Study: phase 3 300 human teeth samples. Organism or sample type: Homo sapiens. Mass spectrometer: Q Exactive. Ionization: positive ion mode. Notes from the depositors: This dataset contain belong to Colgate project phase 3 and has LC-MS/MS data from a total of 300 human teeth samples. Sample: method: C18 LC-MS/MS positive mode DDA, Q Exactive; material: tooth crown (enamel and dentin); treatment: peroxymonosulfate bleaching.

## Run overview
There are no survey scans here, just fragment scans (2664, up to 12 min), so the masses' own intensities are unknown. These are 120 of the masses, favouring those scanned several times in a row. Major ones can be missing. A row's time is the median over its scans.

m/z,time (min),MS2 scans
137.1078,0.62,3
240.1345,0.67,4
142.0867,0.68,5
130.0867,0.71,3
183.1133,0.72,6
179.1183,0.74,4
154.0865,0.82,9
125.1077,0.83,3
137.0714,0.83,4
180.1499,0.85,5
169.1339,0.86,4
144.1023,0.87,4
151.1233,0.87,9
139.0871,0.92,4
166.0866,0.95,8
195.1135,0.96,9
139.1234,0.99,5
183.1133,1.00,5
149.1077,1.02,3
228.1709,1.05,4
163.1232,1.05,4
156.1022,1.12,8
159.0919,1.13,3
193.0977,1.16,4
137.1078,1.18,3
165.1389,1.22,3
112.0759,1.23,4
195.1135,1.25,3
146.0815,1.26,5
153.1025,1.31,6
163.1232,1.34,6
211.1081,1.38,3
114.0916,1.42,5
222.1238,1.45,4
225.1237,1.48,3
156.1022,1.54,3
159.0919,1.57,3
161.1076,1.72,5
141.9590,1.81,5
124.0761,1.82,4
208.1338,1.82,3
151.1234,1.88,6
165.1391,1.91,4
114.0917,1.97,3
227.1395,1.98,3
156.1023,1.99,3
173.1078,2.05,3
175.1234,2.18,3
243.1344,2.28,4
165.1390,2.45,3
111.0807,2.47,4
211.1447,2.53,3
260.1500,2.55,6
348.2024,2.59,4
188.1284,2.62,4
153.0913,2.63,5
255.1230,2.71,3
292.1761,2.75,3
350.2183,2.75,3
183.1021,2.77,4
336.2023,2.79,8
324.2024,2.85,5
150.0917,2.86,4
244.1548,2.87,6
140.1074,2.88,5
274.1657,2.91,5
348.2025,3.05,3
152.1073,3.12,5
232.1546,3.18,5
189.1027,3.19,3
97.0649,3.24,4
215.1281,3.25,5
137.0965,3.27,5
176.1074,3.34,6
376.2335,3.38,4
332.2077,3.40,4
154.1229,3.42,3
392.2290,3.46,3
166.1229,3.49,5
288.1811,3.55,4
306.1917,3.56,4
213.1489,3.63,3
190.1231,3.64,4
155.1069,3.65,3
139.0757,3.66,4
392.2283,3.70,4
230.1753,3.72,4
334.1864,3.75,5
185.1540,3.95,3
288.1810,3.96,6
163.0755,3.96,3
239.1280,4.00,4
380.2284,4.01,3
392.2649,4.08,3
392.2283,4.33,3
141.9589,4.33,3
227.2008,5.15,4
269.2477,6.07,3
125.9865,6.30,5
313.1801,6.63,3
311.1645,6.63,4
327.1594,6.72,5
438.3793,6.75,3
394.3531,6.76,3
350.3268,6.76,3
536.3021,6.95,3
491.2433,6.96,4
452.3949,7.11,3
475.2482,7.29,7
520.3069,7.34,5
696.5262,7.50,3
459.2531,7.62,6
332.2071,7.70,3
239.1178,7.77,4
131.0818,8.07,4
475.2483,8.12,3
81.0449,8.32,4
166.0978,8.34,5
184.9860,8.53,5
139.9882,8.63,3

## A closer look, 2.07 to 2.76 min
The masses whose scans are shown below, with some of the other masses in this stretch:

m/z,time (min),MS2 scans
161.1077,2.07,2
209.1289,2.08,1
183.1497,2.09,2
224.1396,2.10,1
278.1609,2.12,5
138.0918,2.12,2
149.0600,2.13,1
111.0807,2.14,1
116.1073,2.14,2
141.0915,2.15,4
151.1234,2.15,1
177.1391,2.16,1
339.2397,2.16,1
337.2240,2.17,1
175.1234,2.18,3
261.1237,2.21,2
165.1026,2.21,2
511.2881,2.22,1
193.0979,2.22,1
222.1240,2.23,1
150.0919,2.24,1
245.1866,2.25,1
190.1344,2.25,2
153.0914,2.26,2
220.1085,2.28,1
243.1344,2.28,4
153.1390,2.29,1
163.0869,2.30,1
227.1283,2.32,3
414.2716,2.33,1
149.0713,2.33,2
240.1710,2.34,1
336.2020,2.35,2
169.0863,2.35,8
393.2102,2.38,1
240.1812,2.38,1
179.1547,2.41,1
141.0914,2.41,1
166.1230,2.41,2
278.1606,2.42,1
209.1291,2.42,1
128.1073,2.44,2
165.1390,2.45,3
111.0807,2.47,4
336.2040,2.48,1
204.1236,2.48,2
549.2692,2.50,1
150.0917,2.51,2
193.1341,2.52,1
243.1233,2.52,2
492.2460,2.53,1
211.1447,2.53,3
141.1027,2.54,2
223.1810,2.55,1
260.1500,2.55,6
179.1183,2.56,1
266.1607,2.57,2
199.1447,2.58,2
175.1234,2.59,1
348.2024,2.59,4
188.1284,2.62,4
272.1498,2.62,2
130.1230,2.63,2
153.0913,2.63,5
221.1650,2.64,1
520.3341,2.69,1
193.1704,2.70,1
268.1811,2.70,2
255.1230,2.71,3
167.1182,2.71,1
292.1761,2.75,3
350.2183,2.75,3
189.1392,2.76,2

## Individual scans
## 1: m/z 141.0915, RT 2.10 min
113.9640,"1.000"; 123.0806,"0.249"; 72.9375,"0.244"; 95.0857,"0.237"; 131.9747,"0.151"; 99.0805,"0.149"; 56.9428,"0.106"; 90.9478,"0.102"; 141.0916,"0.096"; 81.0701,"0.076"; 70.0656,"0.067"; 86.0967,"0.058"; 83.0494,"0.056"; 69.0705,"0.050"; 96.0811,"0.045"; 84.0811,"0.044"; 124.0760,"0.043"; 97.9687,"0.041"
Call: Likely formula C8H12O2 ([M+H]+, ion C8H13O2+). Much of the strong signal is not assigned to this ion.

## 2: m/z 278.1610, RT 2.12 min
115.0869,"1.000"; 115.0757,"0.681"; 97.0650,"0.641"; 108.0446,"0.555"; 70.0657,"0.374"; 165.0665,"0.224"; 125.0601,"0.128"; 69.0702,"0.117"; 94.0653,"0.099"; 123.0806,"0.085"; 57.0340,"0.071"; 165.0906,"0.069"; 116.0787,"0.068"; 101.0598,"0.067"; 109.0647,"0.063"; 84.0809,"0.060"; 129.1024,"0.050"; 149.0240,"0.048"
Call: Composition C12H24NO6+; not identified further. A better scan would help confirm this.
Peak formulas, by exact mass: 165.0906 C10H13O2+; 149.0240 C8H5O3+; 125.0601 C7H9O2+; 115.0757 C6H11O2+; 109.0647 C7H9O+; 101.0598 C5H9O2+; 97.0650 C6H9O+; 69.0702 C5H9+; 57.0340 C3H5O+

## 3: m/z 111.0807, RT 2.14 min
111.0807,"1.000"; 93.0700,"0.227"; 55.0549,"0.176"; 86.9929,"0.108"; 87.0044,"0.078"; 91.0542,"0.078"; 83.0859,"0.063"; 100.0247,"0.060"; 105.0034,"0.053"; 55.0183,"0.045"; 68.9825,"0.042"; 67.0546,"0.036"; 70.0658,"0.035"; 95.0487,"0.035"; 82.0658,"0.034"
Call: Neutral losses: H2O to 93.0700, CO to 83.0859, C4H8 to 55.0183. Fragments with one fitting formula: 93.0700 C7H9+, 83.0859 C6H11+, 82.0658 C5H8N+, 70.0658 C4H8N+, 67.0546 C5H7+, 55.0549 C4H7+, 55.0183 C3H3O+. Commonly read as 70.0658 (proline immonium), though other structures fit. No formula scored well. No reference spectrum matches.

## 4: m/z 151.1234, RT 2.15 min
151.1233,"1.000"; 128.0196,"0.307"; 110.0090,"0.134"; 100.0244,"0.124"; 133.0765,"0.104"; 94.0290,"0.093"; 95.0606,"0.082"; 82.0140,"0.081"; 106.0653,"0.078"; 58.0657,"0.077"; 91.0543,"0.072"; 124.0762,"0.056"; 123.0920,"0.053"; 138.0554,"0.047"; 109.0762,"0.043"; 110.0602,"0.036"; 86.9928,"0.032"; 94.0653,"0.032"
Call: Best ion formula, uncertain: C9H15N2+. A better scan would help confirm this.

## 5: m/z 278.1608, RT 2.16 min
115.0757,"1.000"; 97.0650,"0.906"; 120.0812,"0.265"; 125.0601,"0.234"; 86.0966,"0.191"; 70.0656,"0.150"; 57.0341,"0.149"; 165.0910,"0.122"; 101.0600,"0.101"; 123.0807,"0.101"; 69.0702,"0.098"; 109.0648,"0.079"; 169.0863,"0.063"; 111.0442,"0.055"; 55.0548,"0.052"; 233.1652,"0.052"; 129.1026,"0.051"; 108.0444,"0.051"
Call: Fragments with one fitting formula: 129.1026 C6H13N2O+, 115.0757 C6H11O2+, 101.0600 C5H9O2+, 97.0650 C6H9O+, 86.0966 C5H12N+, 70.0656 C4H8N+, 69.0702 C5H9+, 57.0341 C3H5O+, 55.0548 C4H7+. Commonly read as 86.0966 (leucine or isoleucine immonium), though other structures fit. Formula candidates: C12H24NO6+, score 0.33. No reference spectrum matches.

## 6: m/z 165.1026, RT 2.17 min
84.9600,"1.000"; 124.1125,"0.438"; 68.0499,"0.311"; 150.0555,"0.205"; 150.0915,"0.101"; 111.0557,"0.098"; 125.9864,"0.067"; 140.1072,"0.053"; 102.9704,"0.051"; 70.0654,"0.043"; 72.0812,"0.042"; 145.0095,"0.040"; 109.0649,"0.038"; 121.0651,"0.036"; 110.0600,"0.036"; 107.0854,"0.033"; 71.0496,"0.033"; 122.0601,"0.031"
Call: Best ion formula, uncertain: C9H13N2O+. A better scan would help confirm this. Much of the strong signal is not assigned to this ion.

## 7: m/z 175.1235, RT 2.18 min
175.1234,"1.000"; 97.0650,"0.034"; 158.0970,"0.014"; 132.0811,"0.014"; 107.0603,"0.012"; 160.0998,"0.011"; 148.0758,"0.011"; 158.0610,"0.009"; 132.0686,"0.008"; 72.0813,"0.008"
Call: Composition C11H15N2+; not identified further. A better scan would help confirm this.
Peak formulas, by exact mass: 175.1234 C11H15N2+ (precursor); 160.0998 C10H12N2+•; 158.0970 C11H12N+; 132.0811 C9H10N+; 132.0686 C8H8N2+•; 107.0603 C6H7N2+; 72.0813 C4H10N+

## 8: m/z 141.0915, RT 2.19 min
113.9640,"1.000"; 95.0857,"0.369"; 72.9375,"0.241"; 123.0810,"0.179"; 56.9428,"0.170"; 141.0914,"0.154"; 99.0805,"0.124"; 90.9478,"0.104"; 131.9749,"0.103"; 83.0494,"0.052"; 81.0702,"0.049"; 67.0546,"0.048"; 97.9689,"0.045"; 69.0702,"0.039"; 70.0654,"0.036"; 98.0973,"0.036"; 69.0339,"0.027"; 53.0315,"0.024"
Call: Likely formula C8H12O2 ([M+H]+, ion C8H13O2+). Much of the strong signal is not assigned to this ion.

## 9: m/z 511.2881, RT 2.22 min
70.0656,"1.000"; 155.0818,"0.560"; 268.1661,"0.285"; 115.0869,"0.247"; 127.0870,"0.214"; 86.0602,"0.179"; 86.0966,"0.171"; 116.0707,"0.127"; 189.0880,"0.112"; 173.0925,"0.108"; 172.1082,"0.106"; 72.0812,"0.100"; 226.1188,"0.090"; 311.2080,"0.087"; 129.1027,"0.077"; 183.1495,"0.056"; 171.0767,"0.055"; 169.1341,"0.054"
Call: Likely formula C23H38N6O7 ([M+H]+, ion C23H39N6O7+).
Ranked candidates for C23H38N6O7 [M+H]+: CC(C)CC(NC(=O)C1CCCN1C(=O)CN)C(=O)NC(C)C(=O)NCC(=O)N1CCCC1C(=O)O 20%; CCC(C)C(NC(=O)C(C)NC(=O)CNC(=O)C1CCCN1)C(=O)N1CCCC1C(=O)NCC(=O)O 8%; something else 72%
Peak formulas, by exact mass: 268.1661 C13H22N3O3+; 226.1188 C10H16N3O3+; 183.1495 C10H19N2O+; 173.0925 C7H13N2O3+; 172.1082 C7H14N3O2+; 171.0767 C7H11N2O3+; 169.1341 C9H17N2O+; 155.0818 C7H11N2O2+; 129.1027 C6H13N2O+; 127.0870 C6H11N2O+; 116.0707 C5H10NO2+; 115.0869 C5H11N2O+; 86.0966 C5H12N+; 86.0602 C4H8NO+; 72.0812 C4H10N+; 70.0656 C4H8N+

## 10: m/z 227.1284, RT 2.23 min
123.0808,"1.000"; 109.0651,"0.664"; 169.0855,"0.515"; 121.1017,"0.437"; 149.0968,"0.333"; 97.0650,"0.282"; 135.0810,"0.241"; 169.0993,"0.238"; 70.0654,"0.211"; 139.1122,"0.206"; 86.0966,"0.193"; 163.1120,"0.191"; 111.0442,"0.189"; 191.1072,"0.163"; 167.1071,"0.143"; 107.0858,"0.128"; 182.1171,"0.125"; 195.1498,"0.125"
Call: Neutral losses: 2 H2O to 191.1072, C2H4O2 to 167.1071, CH2O2 + H2O to 163.1120. Fragments with one fitting formula: 167.1071 C10H15O2+, 163.1120 C11H15O+, 149.0968 C10H13O+, 139.1122 C9H15O+, 135.0810 C9H11O+, 121.1017 C9H13+, 111.0442 C6H7O2+, 109.0651 C7H9O+, 107.0858 C8H11+, 97.0650 C6H9O+, 86.0966 C5H12N+, 70.0654 C4H8N+. Commonly read as 86.0966 (leucine or isoleucine immonium), 70.0654 (proline immonium), though other structures fit. No formula scored well. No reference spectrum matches.

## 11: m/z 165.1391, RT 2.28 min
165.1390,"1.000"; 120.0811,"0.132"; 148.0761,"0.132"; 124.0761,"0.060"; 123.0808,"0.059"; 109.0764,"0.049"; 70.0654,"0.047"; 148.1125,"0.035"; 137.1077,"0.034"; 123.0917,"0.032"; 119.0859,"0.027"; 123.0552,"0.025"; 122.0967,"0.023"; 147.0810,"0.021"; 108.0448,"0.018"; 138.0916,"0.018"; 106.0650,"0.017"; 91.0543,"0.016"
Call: Best ion formula, uncertain: C10H17N2+.
Peak formulas, by exact mass: 165.1390 C10H17N2+ (precursor); 148.1125 C10H14N+; 137.1077 C8H13N2+; 122.0967 C8H12N+; 120.0811 C8H10N+; 119.0859 C9H11+; 109.0764 C6H9N2+; 106.0650 C7H8N+; 91.0543 C7H7+; 70.0654 C4H8N+

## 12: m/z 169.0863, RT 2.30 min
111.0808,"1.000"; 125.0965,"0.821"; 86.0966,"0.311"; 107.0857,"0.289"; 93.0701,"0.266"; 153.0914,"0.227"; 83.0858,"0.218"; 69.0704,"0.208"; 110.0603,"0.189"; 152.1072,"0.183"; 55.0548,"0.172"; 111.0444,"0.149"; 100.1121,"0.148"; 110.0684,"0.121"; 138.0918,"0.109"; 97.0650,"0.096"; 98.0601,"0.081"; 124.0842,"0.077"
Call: Neutral losses: CO2 to 125.0965, C3H2O3 to 83.0858. Fragments with one fitting formula: 125.0965 C8H13O+, 111.0808 C7H11O+, 111.0444 C6H7O2+, 110.0603 C6H8NO+, 107.0857 C8H11+, 98.0601 C5H8NO+, 97.0650 C6H9O+, 93.0701 C7H9+, 83.0858 C6H11+, 69.0704 C5H9+, 55.0548 C4H7+. No formula scored well. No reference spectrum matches.

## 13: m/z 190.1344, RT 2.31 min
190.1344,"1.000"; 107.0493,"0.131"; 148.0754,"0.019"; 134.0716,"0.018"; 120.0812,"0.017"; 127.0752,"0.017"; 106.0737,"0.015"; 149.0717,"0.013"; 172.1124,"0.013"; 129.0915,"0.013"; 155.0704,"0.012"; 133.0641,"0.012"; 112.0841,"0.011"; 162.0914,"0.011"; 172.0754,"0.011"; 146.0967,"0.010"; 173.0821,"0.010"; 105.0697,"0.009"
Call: Best ion formula, uncertain: C11H16N3+. A better scan would help confirm this.

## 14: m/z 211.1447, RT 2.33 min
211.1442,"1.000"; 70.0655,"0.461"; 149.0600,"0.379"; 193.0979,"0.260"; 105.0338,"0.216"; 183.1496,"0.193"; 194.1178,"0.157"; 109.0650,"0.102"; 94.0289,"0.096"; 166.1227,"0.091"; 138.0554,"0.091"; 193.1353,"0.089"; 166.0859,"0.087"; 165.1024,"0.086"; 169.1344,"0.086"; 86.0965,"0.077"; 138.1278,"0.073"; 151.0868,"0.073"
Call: Best ion formula, uncertain: C11H19N2O2+.
Peak formulas, by exact mass: 211.1442 C11H19N2O2+ (precursor); 194.1178 C11H16NO2+; 183.1496 C10H19N2O+; 169.1344 C9H17N2O+; 166.1227 C10H16NO+; 166.0859 C9H12NO2+; 165.1024 C9H13N2O+; 151.0868 C8H11N2O+; 138.1278 C9H16N+; 138.0554 C7H8NO2+; 109.0650 C7H9O+; 105.0338 C7H5O+; 94.0289 C5H4NO+; 86.0965 C5H12N+; 70.0655 C4H8N+

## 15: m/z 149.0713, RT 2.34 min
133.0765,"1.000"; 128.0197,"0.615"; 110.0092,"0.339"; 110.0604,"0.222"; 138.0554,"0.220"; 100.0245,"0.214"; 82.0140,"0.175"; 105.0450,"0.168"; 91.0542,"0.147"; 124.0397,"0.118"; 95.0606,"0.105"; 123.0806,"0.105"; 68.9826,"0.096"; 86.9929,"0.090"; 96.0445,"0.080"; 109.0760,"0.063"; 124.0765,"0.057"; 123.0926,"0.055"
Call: Best ion formula, uncertain: C8H9N2O+. Much of the strong signal is not assigned to this ion.

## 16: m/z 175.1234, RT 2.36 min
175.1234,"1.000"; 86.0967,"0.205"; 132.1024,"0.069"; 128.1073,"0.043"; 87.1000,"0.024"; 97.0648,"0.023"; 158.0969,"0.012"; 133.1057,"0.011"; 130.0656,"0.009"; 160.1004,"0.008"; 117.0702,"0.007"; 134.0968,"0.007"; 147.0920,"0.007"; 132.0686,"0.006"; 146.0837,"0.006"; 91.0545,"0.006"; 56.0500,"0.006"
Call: Composition C11H15N2+; not identified further. A better scan would help confirm this.
Ranked candidates for C11H16N2O [M+H-H2O]+: tocainide, Cc1cccc(C)c1NC(=O)C(C)N 12%; something else 88%
Peak formulas, by exact mass: 175.1234 C11H15N2+ (precursor); 158.0969 C11H12N+; 130.0656 C9H8N+; 86.0967 C5H12N+

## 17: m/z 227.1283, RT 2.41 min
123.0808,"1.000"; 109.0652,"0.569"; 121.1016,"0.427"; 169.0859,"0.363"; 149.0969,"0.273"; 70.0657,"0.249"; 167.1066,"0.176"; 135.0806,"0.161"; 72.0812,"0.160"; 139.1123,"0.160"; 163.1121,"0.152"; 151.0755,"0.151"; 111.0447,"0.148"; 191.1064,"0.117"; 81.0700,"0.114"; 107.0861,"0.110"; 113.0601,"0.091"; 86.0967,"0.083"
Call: Neutral losses: 2 H2O to 191.1064, C2H4O2 to 167.1066, CH2O2 + H2O to 163.1121, C6H10O4 to 81.0700. Fragments with one fitting formula: 163.1121 C11H15O+, 149.0969 C10H13O+, 139.1123 C9H15O+, 135.0806 C9H11O+, 121.1016 C9H13+, 113.0601 C6H9O2+, 111.0447 C6H7O2+, 109.0652 C7H9O+, 107.0861 C8H11+, 86.0967 C5H12N+, 81.0700 C6H9+, 72.0812 C4H10N+, 70.0657 C4H8N+. Commonly read as 70.0657 (proline immonium), though other structures fit. No formula scored well. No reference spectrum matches.

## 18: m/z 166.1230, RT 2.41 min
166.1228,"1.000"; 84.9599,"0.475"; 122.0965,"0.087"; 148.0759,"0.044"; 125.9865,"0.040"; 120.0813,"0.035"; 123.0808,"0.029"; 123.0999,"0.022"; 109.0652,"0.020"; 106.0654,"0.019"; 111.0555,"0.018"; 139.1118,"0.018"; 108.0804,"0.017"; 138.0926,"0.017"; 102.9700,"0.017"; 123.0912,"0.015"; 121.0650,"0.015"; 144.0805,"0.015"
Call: Best ion formula, uncertain: C10H16NO+. May be an in-source fragment.

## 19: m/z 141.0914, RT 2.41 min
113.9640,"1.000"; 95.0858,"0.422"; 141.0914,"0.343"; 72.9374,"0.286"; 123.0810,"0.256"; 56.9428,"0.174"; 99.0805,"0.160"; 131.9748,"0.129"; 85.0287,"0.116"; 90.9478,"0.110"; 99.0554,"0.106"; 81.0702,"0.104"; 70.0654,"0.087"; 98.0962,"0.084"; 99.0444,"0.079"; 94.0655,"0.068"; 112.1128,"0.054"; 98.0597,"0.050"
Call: Likely formula C8H12O2 ([M+H]+, ion C8H13O2+).

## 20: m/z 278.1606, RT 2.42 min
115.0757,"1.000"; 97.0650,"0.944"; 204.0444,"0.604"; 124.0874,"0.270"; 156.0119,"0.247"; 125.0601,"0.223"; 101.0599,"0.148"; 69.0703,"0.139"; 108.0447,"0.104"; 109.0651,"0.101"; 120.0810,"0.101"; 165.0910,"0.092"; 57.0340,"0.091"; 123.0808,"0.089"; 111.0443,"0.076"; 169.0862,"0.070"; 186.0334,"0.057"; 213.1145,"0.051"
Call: Best ion formula, uncertain: C12H24NO6+.
Peak formulas, by exact mass: 169.0862 C9H13O3+; 165.0910 C10H13O2+; 125.0601 C7H9O2+; 115.0757 C6H11O2+; 111.0443 C6H7O2+; 109.0651 C7H9O+; 101.0599 C5H9O2+; 97.0650 C6H9O+; 69.0703 C5H9+; 57.0340 C3H5O+

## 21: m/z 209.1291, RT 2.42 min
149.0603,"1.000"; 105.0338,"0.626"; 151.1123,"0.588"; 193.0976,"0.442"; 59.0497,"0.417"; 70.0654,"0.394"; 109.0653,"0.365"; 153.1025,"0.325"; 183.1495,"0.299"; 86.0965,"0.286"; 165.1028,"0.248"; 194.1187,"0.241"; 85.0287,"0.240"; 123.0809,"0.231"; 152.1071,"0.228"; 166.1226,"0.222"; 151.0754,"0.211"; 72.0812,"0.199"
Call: Best ion formula, uncertain: C11H17N2O2+. A better scan would help confirm this.
Peak formulas, by exact mass: 193.0976 C10H13N2O2+; 166.1226 C10H16NO+; 165.1028 C9H13N2O+; 153.1025 C8H13N2O+; 152.1071 C9H14NO+; 151.1123 C10H15O+; 151.0754 C9H11O2+; 149.0603 C9H9O2+; 109.0653 C7H9O+; 105.0338 C7H5O+; 86.0965 C5H12N+; 85.0287 C4H5O2+; 72.0812 C4H10N+; 70.0654 C4H8N+; 59.0497 C3H7O+

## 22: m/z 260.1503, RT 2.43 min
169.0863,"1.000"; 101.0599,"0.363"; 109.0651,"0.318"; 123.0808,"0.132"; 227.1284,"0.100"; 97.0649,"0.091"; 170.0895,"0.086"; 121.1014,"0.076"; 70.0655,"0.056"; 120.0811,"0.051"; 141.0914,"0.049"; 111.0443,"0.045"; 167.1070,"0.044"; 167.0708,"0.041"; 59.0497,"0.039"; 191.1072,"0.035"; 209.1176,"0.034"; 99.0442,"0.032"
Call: Likely formula C12H18O5 ([M+NH4]+, ion C12H22NO5+).
Peak formulas, by exact mass: 169.0863 C9H13O3+; 167.1070 C10H15O2+; 167.0708 C9H11O3+; 141.0914 C8H13O2+; 121.1014 C9H13+; 111.0443 C6H7O2+; 109.0651 C7H9O+; 101.0599 C5H9O2+; 97.0649 C6H9O+

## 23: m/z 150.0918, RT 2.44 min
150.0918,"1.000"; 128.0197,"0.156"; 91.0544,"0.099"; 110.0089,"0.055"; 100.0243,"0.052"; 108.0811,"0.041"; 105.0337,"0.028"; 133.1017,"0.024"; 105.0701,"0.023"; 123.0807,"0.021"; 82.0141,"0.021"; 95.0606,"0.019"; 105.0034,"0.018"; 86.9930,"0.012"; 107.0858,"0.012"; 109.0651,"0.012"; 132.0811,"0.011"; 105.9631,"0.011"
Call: Best ion formula, uncertain: C9H12NO+.

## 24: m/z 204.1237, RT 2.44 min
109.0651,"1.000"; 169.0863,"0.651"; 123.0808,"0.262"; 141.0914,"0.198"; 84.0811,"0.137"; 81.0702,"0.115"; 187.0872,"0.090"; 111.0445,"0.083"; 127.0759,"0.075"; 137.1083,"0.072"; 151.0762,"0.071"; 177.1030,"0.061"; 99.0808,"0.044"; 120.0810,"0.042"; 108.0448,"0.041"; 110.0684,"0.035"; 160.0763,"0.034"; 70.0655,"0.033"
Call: Neutral losses: H2O + NH3 to 169.0863. Fragments with one fitting formula: 141.0914 C8H13O2+, 127.0759 C7H11O2+, 84.0811 C5H10N+, 81.0702 C6H9+. Formula candidates: C9H18NO4+, score 0.43. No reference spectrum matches.

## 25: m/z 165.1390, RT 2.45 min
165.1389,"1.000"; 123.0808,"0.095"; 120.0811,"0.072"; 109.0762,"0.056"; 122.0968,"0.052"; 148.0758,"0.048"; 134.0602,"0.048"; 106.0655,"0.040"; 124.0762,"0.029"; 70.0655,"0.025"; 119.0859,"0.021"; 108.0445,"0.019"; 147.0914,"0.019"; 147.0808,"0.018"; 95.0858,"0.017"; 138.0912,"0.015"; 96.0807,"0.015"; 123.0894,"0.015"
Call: Best ion formula, uncertain: C10H17N2+.
Ranked candidates for C10H16N2 [M+H]+: C1=C(C2=NCCCC2)CCCN1 11%; something else 89%
Peak formulas, by exact mass: 165.1389 C10H17N2+ (precursor); 122.0968 C8H12N+; 120.0811 C8H10N+; 119.0859 C9H11+; 109.0762 C6H9N2+; 106.0655 C7H8N+; 96.0807 C6H10N+; 95.0858 C7H11+; 70.0655 C4H8N+

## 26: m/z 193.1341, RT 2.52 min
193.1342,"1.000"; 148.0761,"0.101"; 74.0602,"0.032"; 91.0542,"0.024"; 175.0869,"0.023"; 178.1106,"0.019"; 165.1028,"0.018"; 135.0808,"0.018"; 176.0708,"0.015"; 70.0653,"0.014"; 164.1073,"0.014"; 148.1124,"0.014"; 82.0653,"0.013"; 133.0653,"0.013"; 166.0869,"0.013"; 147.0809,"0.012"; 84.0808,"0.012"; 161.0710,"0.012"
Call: Best ion formula, uncertain: C11H17N2O+.
Peak formulas, by exact mass: 193.1342 C11H17N2O+ (precursor); 178.1106 C10H14N2O+•; 165.1028 C9H13N2O+; 164.1073 C10H14NO+; 148.1124 C10H14N+; 148.0761 C9H10NO+; 147.0809 C10H11O+; 135.0808 C9H11O+; 133.0653 C9H9O+; 91.0542 C7H7+; 84.0808 C5H10N+; 82.0653 C5H8N+; 74.0602 C3H8NO+; 70.0653 C4H8N+

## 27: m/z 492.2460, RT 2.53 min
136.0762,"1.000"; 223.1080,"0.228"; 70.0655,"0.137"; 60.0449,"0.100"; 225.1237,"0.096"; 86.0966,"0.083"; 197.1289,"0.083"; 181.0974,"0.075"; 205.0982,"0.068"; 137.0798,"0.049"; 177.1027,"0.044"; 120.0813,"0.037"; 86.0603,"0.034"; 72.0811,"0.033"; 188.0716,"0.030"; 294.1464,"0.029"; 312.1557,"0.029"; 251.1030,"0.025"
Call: Best ion formula, uncertain: C23H34N5O7+.
Peak formulas, by exact mass: 225.1237 C11H17N2O3+; 223.1080 C11H15N2O3+; 205.0982 C11H13N2O2+; 197.1289 C10H17N2O2+; 181.0974 C9H13N2O2+; 177.1027 C10H13N2O+; 136.0762 C8H10NO+; 86.0966 C5H12N+; 70.0655 C4H8N+; 60.0449 C2H6NO+

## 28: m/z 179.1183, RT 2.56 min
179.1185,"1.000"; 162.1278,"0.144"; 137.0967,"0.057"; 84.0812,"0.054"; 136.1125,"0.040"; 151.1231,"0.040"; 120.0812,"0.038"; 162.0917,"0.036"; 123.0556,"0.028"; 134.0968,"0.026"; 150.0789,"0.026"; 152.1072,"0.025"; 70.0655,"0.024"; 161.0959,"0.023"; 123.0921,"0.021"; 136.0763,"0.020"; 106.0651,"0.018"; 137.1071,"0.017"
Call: Composition C10H15N2O+; not identified further.
Peak formulas, by exact mass: 179.1185 C10H15N2O+ (precursor); 162.0917 C10H12NO+; 152.1072 C9H14NO+; 151.1231 C9H15N2+; 150.0789 C8H10N2O+•; 137.1071 C8H13N2+; 137.0967 C9H13O+; 136.1125 C9H14N+; 136.0763 C8H10NO+; 134.0968 C9H12N+; 123.0556 C6H7N2O+; 120.0812 C8H10N+; 106.0651 C7H8N+; 84.0812 C5H10N+; 70.0655 C4H8N+

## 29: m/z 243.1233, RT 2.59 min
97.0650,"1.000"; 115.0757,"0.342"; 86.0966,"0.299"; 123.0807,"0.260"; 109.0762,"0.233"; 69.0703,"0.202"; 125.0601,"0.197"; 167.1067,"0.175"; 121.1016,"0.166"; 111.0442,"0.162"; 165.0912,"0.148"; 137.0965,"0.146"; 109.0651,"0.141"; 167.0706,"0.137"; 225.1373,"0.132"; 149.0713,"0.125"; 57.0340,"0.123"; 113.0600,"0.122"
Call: Elutes with scan 22, and together they fit one molecule, C12H18O5, as [M+NH4]+ there and [M+H]+ here. Without that clue: Neutral losses: C6H10O4 to 97.0650. Fragments with one fitting formula: 137.0965 C9H13O+, 125.0601 C7H9O2+, 121.1016 C9H13+, 115.0757 C6H11O2+, 113.0600 C6H9O2+, 111.0442 C6H7O2+, 109.0762 C6H9N2+, 109.0651 C7H9O+, 97.0650 C6H9O+, 86.0966 C5H12N+, 69.0703 C5H9+, 57.0340 C3H5O+. Commonly read as 86.0966 (leucine or isoleucine immonium), though other structures fit. No formula scored well. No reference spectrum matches.

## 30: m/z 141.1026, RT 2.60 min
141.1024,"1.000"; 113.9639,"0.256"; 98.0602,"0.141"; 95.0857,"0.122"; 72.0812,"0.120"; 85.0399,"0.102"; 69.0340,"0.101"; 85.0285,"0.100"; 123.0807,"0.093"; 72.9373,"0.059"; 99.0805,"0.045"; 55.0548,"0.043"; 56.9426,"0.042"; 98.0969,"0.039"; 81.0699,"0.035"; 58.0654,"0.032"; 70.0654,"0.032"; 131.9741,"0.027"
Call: Likely formula C7H12N2O ([M+H]+, ion C7H13N2O+).
Peak formulas, by exact mass: 141.1024 C7H13N2O+ (precursor); 99.0805 C6H11O+; 98.0969 C6H12N+; 98.0602 C5H8NO+; 85.0399 C3H5N2O+; 81.0699 C6H9+; 72.0812 C4H10N+; 70.0654 C4H8N+; 69.0340 C4H5O+; 58.0654 C3H8N+; 55.0548 C4H7+

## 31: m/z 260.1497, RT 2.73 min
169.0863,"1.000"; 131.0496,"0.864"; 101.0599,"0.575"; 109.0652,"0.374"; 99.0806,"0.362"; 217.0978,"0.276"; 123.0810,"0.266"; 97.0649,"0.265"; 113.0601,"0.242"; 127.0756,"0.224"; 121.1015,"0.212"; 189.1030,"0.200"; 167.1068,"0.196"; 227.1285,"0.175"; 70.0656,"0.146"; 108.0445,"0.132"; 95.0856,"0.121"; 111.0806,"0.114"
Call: Likely formula C12H18O5 ([M+NH4]+, ion C12H22NO5+).
Peak formulas, by exact mass: 169.0863 C9H13O3+; 167.1068 C10H15O2+; 131.0496 C9H7O+; 127.0756 C7H11O2+; 121.1015 C9H13+; 113.0601 C6H9O2+; 111.0806 C7H11O+; 109.0652 C7H9O+; 101.0599 C5H9O2+; 99.0806 C6H11O+; 97.0649 C6H9O+; 95.0856 C7H11+

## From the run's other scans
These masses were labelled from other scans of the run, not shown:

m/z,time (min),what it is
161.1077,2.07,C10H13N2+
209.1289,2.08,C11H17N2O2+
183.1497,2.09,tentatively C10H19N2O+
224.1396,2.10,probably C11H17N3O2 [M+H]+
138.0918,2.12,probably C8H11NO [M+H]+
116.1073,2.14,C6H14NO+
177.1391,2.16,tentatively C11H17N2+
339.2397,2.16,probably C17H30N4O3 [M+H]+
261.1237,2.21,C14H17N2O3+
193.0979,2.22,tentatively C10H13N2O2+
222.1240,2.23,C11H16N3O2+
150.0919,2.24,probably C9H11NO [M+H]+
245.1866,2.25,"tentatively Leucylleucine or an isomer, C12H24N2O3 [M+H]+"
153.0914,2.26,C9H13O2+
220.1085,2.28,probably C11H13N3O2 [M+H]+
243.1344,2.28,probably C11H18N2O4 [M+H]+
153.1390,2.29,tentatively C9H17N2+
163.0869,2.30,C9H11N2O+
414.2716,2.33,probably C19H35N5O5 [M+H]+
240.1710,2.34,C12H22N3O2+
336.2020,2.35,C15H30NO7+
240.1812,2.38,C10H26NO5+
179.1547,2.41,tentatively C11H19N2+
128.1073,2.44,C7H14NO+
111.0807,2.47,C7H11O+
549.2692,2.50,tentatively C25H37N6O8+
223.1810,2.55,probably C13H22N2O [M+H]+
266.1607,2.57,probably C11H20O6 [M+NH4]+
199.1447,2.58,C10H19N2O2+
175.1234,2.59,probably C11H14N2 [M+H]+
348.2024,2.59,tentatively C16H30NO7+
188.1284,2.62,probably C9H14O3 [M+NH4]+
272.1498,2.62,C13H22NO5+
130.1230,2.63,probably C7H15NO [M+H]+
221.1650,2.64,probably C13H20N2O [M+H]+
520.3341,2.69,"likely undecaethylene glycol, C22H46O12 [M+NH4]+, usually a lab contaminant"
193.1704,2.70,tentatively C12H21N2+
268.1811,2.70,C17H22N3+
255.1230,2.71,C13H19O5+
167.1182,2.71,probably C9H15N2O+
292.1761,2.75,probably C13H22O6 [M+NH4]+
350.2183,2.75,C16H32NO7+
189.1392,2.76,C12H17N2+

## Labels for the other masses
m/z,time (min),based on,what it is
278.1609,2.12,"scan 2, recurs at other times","probably C12H24NO6+ (perhaps background, or a peak's tail)"
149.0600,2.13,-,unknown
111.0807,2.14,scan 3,unknown
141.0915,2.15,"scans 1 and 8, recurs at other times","probably C8H12O2 [M+H]+ (the spectrum may be mixed) (perhaps background, or a peak's tail)"
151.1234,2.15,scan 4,tentatively C9H15N2+
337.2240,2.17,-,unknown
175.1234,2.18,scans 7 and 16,probably C11H15N2+
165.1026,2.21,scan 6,tentatively C9H13N2O+ (the spectrum may be mixed)
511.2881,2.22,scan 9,probably C23H38N6O7 [M+H]+
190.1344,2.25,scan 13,tentatively C11H16N3+
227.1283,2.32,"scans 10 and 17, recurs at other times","unknown (perhaps background, or a peak's tail)"
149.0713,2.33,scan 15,tentatively C8H9N2O+ (the spectrum may be mixed)
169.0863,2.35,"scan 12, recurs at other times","unknown (perhaps background, or a peak's tail)"
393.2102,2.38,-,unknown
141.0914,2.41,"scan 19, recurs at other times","probably C8H12O2 [M+H]+ (perhaps background, or a peak's tail)"
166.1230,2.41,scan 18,tentatively C10H16NO+
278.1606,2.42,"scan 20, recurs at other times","tentatively C12H24NO6+ (perhaps background, or a peak's tail)"
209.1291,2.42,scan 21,tentatively C11H17N2O2+
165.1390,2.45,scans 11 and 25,tentatively C10H17N2+
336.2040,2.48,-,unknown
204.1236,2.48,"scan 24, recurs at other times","unknown (perhaps background, or a peak's tail)"
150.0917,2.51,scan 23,tentatively C9H12NO+
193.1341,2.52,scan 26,tentatively C11H17N2O+
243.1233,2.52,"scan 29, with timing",probably [M+H]+ of the molecule that gives 260.1500 (C12H18O5)
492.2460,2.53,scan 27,tentatively C23H34N5O7+
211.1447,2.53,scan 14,tentatively C11H19N2O2+
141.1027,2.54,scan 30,probably C7H12N2O [M+H]+
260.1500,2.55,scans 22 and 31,probably C12H18O5 [M+NH4]+
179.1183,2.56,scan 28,C10H15N2O+
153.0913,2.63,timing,probably [M+H-H2O]+ of the molecule that gives 188.1284 (C9H14O3)

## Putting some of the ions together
- At 2.55 min, 2 masses probably come from one molecule, C12H18O5: 260.1500 [M+NH4]+ and 243.1233 [M+H]+.
- At 2.62 min, 2 masses probably come from one molecule, C9H14O3: 188.1284 [M+NH4]+ and 153.0913 [M+H-H2O]+.